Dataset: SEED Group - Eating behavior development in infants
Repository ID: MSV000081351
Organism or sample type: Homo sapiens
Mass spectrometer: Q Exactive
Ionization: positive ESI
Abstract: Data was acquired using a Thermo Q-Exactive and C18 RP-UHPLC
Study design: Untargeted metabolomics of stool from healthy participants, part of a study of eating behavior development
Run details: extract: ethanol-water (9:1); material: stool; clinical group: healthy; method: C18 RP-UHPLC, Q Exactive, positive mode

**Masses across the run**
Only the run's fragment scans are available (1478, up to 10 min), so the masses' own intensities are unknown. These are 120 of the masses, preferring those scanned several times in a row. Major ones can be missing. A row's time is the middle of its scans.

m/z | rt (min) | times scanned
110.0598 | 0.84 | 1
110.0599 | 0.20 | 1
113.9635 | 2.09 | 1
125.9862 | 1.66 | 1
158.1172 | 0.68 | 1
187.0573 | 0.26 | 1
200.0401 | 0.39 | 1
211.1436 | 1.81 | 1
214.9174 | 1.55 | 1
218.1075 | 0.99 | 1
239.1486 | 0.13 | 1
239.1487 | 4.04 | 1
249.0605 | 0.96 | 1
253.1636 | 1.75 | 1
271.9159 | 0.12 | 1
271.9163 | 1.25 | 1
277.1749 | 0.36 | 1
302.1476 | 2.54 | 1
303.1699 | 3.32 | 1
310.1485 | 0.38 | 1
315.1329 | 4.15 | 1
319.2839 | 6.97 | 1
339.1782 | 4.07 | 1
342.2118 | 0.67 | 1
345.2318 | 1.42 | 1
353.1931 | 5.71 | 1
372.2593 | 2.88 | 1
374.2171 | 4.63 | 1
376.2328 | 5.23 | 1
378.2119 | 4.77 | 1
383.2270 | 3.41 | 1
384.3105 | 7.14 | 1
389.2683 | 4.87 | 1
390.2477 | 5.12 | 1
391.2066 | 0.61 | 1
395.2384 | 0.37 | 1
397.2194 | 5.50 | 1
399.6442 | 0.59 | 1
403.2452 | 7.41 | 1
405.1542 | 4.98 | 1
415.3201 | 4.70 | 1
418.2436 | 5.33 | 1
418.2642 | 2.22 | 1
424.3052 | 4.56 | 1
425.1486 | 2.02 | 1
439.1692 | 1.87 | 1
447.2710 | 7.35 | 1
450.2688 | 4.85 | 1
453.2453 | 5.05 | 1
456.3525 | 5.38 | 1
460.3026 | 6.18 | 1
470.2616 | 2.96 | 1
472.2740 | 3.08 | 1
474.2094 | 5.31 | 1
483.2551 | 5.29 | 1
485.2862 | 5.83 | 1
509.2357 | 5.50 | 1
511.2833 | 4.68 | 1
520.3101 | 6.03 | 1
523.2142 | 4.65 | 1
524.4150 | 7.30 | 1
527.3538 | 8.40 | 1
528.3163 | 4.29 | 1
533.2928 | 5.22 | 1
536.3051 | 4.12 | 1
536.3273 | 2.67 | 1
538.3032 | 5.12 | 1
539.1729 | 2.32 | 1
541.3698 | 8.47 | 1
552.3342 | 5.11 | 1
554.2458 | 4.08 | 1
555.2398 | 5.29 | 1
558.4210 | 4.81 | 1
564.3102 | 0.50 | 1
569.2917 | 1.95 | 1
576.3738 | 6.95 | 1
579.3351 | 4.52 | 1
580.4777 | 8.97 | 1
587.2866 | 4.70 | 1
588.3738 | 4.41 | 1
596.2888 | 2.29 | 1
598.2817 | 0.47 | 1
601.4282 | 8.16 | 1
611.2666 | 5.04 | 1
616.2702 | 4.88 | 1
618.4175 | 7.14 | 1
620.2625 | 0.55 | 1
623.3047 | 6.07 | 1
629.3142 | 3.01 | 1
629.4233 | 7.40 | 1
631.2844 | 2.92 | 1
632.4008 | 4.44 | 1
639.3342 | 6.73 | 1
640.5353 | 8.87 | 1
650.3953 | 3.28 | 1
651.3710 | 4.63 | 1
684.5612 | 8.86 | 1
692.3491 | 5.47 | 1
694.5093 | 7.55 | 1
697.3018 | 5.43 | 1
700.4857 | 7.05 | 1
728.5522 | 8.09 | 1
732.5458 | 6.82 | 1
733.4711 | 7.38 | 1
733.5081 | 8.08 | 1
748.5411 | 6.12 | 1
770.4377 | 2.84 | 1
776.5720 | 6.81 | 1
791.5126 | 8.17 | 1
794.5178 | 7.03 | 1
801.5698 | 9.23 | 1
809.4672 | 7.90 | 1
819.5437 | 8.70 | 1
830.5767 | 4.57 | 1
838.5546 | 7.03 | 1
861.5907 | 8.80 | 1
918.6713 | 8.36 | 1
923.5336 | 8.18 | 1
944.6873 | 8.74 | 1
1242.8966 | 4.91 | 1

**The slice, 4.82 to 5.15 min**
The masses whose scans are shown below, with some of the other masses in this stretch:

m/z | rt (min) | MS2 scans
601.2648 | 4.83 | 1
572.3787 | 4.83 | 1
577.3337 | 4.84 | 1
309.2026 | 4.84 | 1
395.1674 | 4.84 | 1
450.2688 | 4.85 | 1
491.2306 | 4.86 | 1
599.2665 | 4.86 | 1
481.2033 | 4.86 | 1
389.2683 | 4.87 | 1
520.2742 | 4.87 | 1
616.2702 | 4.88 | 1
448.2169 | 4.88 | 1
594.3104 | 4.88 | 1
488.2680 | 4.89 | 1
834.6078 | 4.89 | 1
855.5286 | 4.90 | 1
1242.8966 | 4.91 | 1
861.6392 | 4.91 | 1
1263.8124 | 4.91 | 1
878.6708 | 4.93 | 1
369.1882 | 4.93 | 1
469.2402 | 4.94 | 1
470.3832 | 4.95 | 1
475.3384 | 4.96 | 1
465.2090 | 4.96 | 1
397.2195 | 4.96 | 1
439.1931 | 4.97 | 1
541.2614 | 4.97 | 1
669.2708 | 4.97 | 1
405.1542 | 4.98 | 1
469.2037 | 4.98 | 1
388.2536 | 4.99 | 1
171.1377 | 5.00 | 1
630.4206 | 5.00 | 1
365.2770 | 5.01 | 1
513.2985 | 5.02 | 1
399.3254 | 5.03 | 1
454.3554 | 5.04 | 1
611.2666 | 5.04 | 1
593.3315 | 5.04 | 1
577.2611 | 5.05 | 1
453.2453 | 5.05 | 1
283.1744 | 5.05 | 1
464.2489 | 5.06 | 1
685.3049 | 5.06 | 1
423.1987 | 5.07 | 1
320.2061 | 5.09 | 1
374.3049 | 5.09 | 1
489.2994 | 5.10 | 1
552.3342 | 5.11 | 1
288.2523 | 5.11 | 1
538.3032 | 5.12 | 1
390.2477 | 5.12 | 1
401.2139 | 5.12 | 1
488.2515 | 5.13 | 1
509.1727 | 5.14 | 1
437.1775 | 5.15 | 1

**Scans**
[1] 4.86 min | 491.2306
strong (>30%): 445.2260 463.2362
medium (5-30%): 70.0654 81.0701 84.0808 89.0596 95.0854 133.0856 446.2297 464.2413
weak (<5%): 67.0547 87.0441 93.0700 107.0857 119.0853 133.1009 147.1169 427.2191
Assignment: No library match. Candidate ion formulas, none certain: C32H31N2O3+ 0.16. Losses from the precursor: CO to 463.2362, CH2O2 to 445.2260. Low-mass fragments fit 95.0854 C7H11+, 89.0596 C4H9O2+, 84.0808 C5H10N+, 81.0701 C6H9+, 70.0654 C4H8N+.

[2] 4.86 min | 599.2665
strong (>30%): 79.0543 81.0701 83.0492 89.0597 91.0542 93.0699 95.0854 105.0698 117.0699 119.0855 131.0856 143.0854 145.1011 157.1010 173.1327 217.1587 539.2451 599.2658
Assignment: C27H44NaO13+; most likely C27H44O13 as [M+Na]+. No structure assigned. Another ion of the same compound would help confirm this.

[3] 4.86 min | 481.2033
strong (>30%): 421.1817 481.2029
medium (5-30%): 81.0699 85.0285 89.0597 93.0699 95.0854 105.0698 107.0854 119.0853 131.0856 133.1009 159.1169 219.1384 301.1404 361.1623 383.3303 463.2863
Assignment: Peaks explained: 421.1817 C20H30NaO8+, 361.1623 C18H26NaO6+, 301.1404 C16H22NaO4+, 159.1169 C12H15+. C22H34NaO10+; most likely C22H34O10 as [M+Na]+. No structure assigned.

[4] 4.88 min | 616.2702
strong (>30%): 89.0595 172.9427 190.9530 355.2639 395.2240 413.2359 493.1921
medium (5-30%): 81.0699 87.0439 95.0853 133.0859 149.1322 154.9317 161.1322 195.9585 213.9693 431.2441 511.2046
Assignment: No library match. Formula: undetermined. Low-mass fragments fit 161.1322 C12H17+, 149.1322 C11H17+, 95.0853 C7H11+, 89.0595 C4H9O2+, 81.0699 C6H9+. Possible markers: 89.0595 (polyethylene glycol unit).

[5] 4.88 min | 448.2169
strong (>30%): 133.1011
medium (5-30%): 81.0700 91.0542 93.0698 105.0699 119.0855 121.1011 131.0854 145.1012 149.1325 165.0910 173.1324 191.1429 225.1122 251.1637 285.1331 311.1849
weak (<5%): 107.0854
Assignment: Assigned product ions: 191.1429 C13H19O+, 173.1324 C13H17+, 131.0854 C10H11+, 119.0855 C9H11+, 105.0699 C8H9+, 91.0542 C7H7+. C20H34NO10+; most likely C20H30O10 as [M+NH4]+. No structure assigned.
Ranked candidates for C20H30O10 [M+NH4]+:
CC(=O)OC(C)CC(CC(CC1CC(OC(C)=O)CC(=O)O1)OC(C)=O)OC(C)=O (0.29)
CC(=O)OCC1C(COC(C)=O)C(COC(C)=O)C(COC(C)=O)C1COC(C)=O (0.03)
something else (0.68)

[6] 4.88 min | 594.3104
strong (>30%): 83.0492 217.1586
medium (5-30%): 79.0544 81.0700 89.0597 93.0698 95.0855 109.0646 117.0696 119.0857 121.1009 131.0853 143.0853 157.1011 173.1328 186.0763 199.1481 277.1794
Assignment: Elutes with scan 2, and together they fit one molecule, C27H44O13, as [M+Na]+ there and [M+NH4]+ here. The ion is then C27H48NO13+.

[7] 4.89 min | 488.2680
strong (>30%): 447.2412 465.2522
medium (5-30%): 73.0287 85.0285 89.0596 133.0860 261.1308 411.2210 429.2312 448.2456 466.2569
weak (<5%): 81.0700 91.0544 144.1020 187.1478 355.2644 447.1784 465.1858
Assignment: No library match. Formula: undetermined. Low-mass fragments fit 89.0596 C4H9O2+, 85.0285 C4H5O2+, 73.0287 C3H5O2+.

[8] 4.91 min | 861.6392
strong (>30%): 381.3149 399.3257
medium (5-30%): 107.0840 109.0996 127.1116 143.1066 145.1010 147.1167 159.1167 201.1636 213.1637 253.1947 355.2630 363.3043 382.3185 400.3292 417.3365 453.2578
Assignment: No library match. Formula: undetermined. Low-mass fragments fit 159.1167 C12H15+, 147.1167 C11H15+, 145.1010 C11H13+, 143.1066 C8H15O2+, 127.1116 C8H15O+.

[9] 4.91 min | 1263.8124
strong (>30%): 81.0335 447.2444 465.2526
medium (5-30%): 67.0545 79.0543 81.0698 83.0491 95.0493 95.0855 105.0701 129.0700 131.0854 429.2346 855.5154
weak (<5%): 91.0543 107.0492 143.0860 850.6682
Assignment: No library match. Formula: undetermined. Low-mass fragments fit 105.0701 C8H9+, 95.0855 C7H11+, 81.0698 C6H9+, 81.0335 C5H5O+, 79.0543 C6H7+.

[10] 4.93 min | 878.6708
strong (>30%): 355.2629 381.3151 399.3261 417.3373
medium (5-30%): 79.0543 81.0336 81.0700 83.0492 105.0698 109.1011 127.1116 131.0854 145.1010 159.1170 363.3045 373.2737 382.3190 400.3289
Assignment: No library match. Formula: undetermined. Low-mass fragments fit 127.1116 C8H15O+, 109.1011 C8H13+, 83.0492 C5H7O+, 81.0336 C5H5O+, 79.0543 C6H7+.

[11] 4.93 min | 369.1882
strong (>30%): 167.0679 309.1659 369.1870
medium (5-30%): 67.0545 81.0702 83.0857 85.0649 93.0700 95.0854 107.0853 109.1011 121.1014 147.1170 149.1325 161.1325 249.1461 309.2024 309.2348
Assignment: Peaks explained: 309.1659 C15H26NaO5+, 167.0679 C7H12NaO3+. C17H30NaO7+; most likely C17H30O7 as [M+Na]+. No structure assigned.

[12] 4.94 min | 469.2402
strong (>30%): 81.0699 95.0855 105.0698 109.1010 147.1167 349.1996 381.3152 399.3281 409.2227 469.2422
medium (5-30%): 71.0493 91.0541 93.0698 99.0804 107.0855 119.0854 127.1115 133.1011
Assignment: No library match. Formula: undetermined. Low-mass fragments fit 147.1167 C11H15+, 109.1010 C8H13+, 105.0698 C8H9+, 95.0855 C7H11+, 81.0699 C6H9+.

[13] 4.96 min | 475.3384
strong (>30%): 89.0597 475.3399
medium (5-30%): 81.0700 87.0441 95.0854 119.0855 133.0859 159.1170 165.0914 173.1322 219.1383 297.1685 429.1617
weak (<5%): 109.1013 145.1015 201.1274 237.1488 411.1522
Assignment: Peaks explained: 219.1383 C14H19O2+, 173.1322 C13H17+, 159.1170 C12H15+, 119.0855 C9H11+, 87.0441 C4H7O2+, 81.0700 C6H9+. C27H48NaO5+; most likely C27H48O5 as [M+Na]+. No structure assigned.

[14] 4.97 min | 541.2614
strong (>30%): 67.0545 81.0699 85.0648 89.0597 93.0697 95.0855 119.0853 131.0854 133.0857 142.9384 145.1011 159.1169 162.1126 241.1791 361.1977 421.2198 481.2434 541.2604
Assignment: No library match. Formula: undetermined. Losses from the precursor: C6H12O6 to 361.1977. Low-mass fragments fit 162.1126 C7H16NO3+, 159.1169 C12H15+, 131.0854 C10H11+, 89.0597 C4H9O2+, 85.0648 C5H9O+. Possible markers: 89.0597 (polyethylene glycol unit).

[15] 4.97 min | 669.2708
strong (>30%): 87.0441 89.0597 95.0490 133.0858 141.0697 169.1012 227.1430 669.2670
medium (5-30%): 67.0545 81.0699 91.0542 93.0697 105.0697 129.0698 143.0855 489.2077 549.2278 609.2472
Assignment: Tentative composition C30H46NaO15+. Another ion of the same compound would help confirm this.

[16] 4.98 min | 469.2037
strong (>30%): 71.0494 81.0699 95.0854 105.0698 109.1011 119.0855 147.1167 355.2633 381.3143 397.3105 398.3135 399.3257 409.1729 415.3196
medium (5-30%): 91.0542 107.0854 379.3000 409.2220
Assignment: Assigned ions: 147.1167 C11H15+, 119.0855 C9H11+, 105.0698 C8H9+, 81.0699 C6H9+. C21H34NaO10+; most likely C21H34O10 as [M+Na]+. No structure assigned.

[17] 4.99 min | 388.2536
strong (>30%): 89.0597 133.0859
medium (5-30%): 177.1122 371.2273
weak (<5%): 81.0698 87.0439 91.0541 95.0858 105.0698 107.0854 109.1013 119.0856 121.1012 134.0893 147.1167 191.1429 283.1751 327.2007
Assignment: Assigned ions: 371.2273 C16H35O9+, 177.1122 C8H17O4+, 89.0597 C4H9O2+. Likely Octaethylene glycol, OCCOCCOCCOCCOCCOCCOCCOCCO (C16H34O9, [M+NH4]+).
Ranked candidates for C16H34O9 [M+NH4]+:
Octaethylene glycol, OCCOCCOCCOCCOCCOCCOCCOCCO (0.88)
something else (0.12)

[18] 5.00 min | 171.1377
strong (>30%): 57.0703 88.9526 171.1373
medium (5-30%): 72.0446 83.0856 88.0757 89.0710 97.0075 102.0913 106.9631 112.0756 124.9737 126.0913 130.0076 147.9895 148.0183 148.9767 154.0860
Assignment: Fragments: 83.0856 C6H11+, 57.0703 C4H9+. Ion formula C10H19O2+; adduct and structure open. Some main peaks are unassigned, so the spectrum may be mixed.

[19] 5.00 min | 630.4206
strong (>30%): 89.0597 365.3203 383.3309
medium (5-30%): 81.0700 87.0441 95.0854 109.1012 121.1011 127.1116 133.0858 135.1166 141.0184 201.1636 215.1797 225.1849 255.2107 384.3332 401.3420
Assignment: Peaks explained: 225.1849 C14H25O2+, 109.1012 C8H13+, 89.0597 C4H9O2+. C33H60NO10+; most likely C33H56O10 as [M+NH4]+. No structure assigned.

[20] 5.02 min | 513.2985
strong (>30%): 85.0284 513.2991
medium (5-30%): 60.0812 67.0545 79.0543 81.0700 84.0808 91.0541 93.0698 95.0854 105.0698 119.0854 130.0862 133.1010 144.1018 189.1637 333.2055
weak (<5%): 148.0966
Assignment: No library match. Candidate ion formulas, none certain: C26H45N2O6S+ 0.53. Assuming C26H45N2O6S+: fragments: 144.1018 C7H14NO2+, 130.0862 C6H12NO2+, 119.0854 C9H11+, 85.0284 C4H5O2+, 84.0808 C5H10N+, 60.0812 C3H10N+.

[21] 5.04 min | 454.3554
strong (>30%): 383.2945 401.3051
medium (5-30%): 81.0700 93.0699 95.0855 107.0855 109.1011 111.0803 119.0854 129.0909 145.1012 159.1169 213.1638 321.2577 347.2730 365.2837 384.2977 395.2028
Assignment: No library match. Formula: undetermined. Low-mass fragments fit 159.1169 C12H15+, 129.0909 C7H13O2+, 111.0803 C7H11O+, 109.1011 C8H13+, 95.0855 C7H11+.

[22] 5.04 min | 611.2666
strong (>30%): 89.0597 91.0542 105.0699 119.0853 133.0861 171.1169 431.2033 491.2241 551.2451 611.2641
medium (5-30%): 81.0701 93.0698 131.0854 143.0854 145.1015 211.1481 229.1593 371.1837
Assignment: Fragment formulas: 171.1169 C13H15+, 89.0597 C4H9O2+. Tentative composition C28H44NaO13+.

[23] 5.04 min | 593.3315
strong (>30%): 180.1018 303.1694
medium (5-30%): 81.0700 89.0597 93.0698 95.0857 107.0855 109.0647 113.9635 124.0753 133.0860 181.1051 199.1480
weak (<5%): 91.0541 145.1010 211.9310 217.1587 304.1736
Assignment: Fragment formulas: 303.1694 C17H23N2O3+, 199.1480 C15H19+, 180.1018 C10H14NO2+, 124.0753 C7H10NO+, 109.0647 C7H9O+, 81.0700 C6H9+. Tentatively Urobilinogen, CCC1=C(C)C(Cc2[nH]c(Cc3[nH]c(CC4NC(=O)C(C)=C4CC)c(C)c3CCC(=O)O)c(CCC(=O)O)c2C)NC1=O (C33H44N4O6, [M+H]+). Likely class: Tetrapyrroles and derivatives.
Ranked candidates for C33H44N4O6 [M+H]+:
Urobilinogen, CCC1=C(C)C(Cc2[nH]c(Cc3[nH]c(CC4NC(=O)C(C)=C4CC)c(C)c3CCC(=O)O)c(CCC(=O)O)c2C)NC1=O (0.58)
CCC1=C(C)C(Cc2[nH]c(Cc3[nH]c(CC4NC(=O)C(CC)=C4C)c(C)c3CCC(=O)O)c(CCC(=O)O)c2C)NC1=O (0.07)
something else (0.35)

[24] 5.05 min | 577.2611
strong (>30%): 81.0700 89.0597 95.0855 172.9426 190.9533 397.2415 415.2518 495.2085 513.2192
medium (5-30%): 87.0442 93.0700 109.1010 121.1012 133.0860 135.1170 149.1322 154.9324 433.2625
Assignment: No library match. Formula: undetermined. Low-mass fragments fit 135.1170 C10H15+, 121.1012 C9H13+, 95.0855 C7H11+, 89.0597 C4H9O2+, 81.0700 C6H9+. Possible markers: 89.0597 (polyethylene glycol unit).

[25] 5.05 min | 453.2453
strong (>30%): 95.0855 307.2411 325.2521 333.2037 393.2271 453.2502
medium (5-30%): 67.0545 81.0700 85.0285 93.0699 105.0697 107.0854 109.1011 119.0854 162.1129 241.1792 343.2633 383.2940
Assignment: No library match. Formula: undetermined. Low-mass fragments fit 119.0854 C9H11+, 109.1011 C8H13+, 95.0855 C7H11+, 85.0285 C4H5O2+, 81.0700 C6H9+.

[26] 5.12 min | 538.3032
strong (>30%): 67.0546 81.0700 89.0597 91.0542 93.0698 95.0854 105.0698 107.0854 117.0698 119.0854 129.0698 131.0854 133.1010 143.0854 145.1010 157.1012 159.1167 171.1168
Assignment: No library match. Candidate ion formulas, none certain: C25H48NO9S+ 0.81. Assuming C25H48NO9S+: fragments: 145.1010 C11H13+, 131.0854 C10H11+, 119.0854 C9H11+, 117.0698 C9H9+, 93.0698 C7H9+, 91.0542 C7H7+.

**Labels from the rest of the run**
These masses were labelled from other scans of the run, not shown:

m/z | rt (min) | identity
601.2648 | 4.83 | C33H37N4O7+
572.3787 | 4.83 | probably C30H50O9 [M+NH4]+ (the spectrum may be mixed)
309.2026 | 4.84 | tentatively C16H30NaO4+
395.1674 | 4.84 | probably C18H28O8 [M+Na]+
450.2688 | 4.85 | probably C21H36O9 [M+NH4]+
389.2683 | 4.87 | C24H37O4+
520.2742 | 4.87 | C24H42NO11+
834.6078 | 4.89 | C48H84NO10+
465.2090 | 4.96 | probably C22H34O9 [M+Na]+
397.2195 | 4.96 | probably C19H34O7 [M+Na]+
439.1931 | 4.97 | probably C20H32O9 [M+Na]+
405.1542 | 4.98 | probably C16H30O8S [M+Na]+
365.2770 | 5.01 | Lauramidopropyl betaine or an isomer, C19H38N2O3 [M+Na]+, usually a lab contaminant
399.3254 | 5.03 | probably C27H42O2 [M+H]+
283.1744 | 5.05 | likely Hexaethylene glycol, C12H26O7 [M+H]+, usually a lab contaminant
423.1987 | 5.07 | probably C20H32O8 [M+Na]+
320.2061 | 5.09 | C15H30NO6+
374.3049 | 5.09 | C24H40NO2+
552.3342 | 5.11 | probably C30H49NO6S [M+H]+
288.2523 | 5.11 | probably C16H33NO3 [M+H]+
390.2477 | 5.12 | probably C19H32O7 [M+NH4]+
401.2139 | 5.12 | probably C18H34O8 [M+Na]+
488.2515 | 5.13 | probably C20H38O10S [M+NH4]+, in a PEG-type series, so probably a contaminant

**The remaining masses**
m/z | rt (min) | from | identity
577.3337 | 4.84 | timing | probably [M+Na]+ of the molecule that gives 572.3787 (C30H50O9)
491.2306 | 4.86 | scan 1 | not assigned
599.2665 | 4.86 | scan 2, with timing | probably [M+Na]+ of the molecule that gives 594.3104 (C27H44O13)
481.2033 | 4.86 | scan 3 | probably C22H34O10 [M+Na]+
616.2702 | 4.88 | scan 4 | not assigned
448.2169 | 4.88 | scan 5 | probably C20H30O10 [M+NH4]+
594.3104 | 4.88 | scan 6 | probably C27H44O13 [M+NH4]+
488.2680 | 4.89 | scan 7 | not assigned
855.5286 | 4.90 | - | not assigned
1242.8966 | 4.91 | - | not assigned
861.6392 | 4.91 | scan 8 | not assigned
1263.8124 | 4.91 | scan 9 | not assigned
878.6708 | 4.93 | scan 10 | not assigned
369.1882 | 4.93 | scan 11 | probably C17H30O7 [M+Na]+
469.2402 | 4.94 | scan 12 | not assigned
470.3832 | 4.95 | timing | probably [M+NH4]+ of the molecule that gives 475.3384 (C27H48O5)
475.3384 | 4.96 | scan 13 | probably C27H48O5 [M+Na]+
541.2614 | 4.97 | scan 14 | not assigned
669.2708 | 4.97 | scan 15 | tentatively C30H46NaO15+
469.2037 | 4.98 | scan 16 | probably C21H34O10 [M+Na]+
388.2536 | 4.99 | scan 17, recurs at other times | likely Octaethylene glycol, C16H34O9 [M+NH4]+, usually a lab contaminant (perhaps background, or a peak's tail)
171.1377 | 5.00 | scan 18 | probably C10H19O2+ (the spectrum may be mixed)
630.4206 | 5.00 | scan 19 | probably C33H56O10 [M+NH4]+
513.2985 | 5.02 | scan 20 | not assigned
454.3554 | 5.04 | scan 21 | not assigned
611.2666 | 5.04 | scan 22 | tentatively C28H44NaO13+
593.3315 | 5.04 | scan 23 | tentatively Urobilinogen, C33H44N4O6 [M+H]+
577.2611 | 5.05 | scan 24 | not assigned
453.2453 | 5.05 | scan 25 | not assigned
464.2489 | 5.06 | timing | probably [M+NH4]+ of the molecule that gives 469.2037 (C21H34O10)
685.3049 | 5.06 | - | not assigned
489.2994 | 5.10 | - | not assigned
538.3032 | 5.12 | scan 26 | not assigned
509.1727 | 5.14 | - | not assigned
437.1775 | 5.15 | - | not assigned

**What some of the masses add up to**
- At 4.83 min, 2 masses probably come from one molecule, C30H50O9: 572.3787 [M+NH4]+ and 577.3337 [M+Na]+.
- At 4.88 min, 2 masses probably come from one molecule, C27H44O13: 594.3104 [M+NH4]+ and 599.2665 [M+Na]+.
- At 4.96 min, 2 masses probably come from one molecule, C27H48O5: 475.3384 [M+Na]+ and 470.3832 [M+NH4]+.
- At 4.98 min, 2 masses probably come from one molecule, C21H34O10: 469.2037 [M+Na]+ and 464.2489 [M+NH4]+.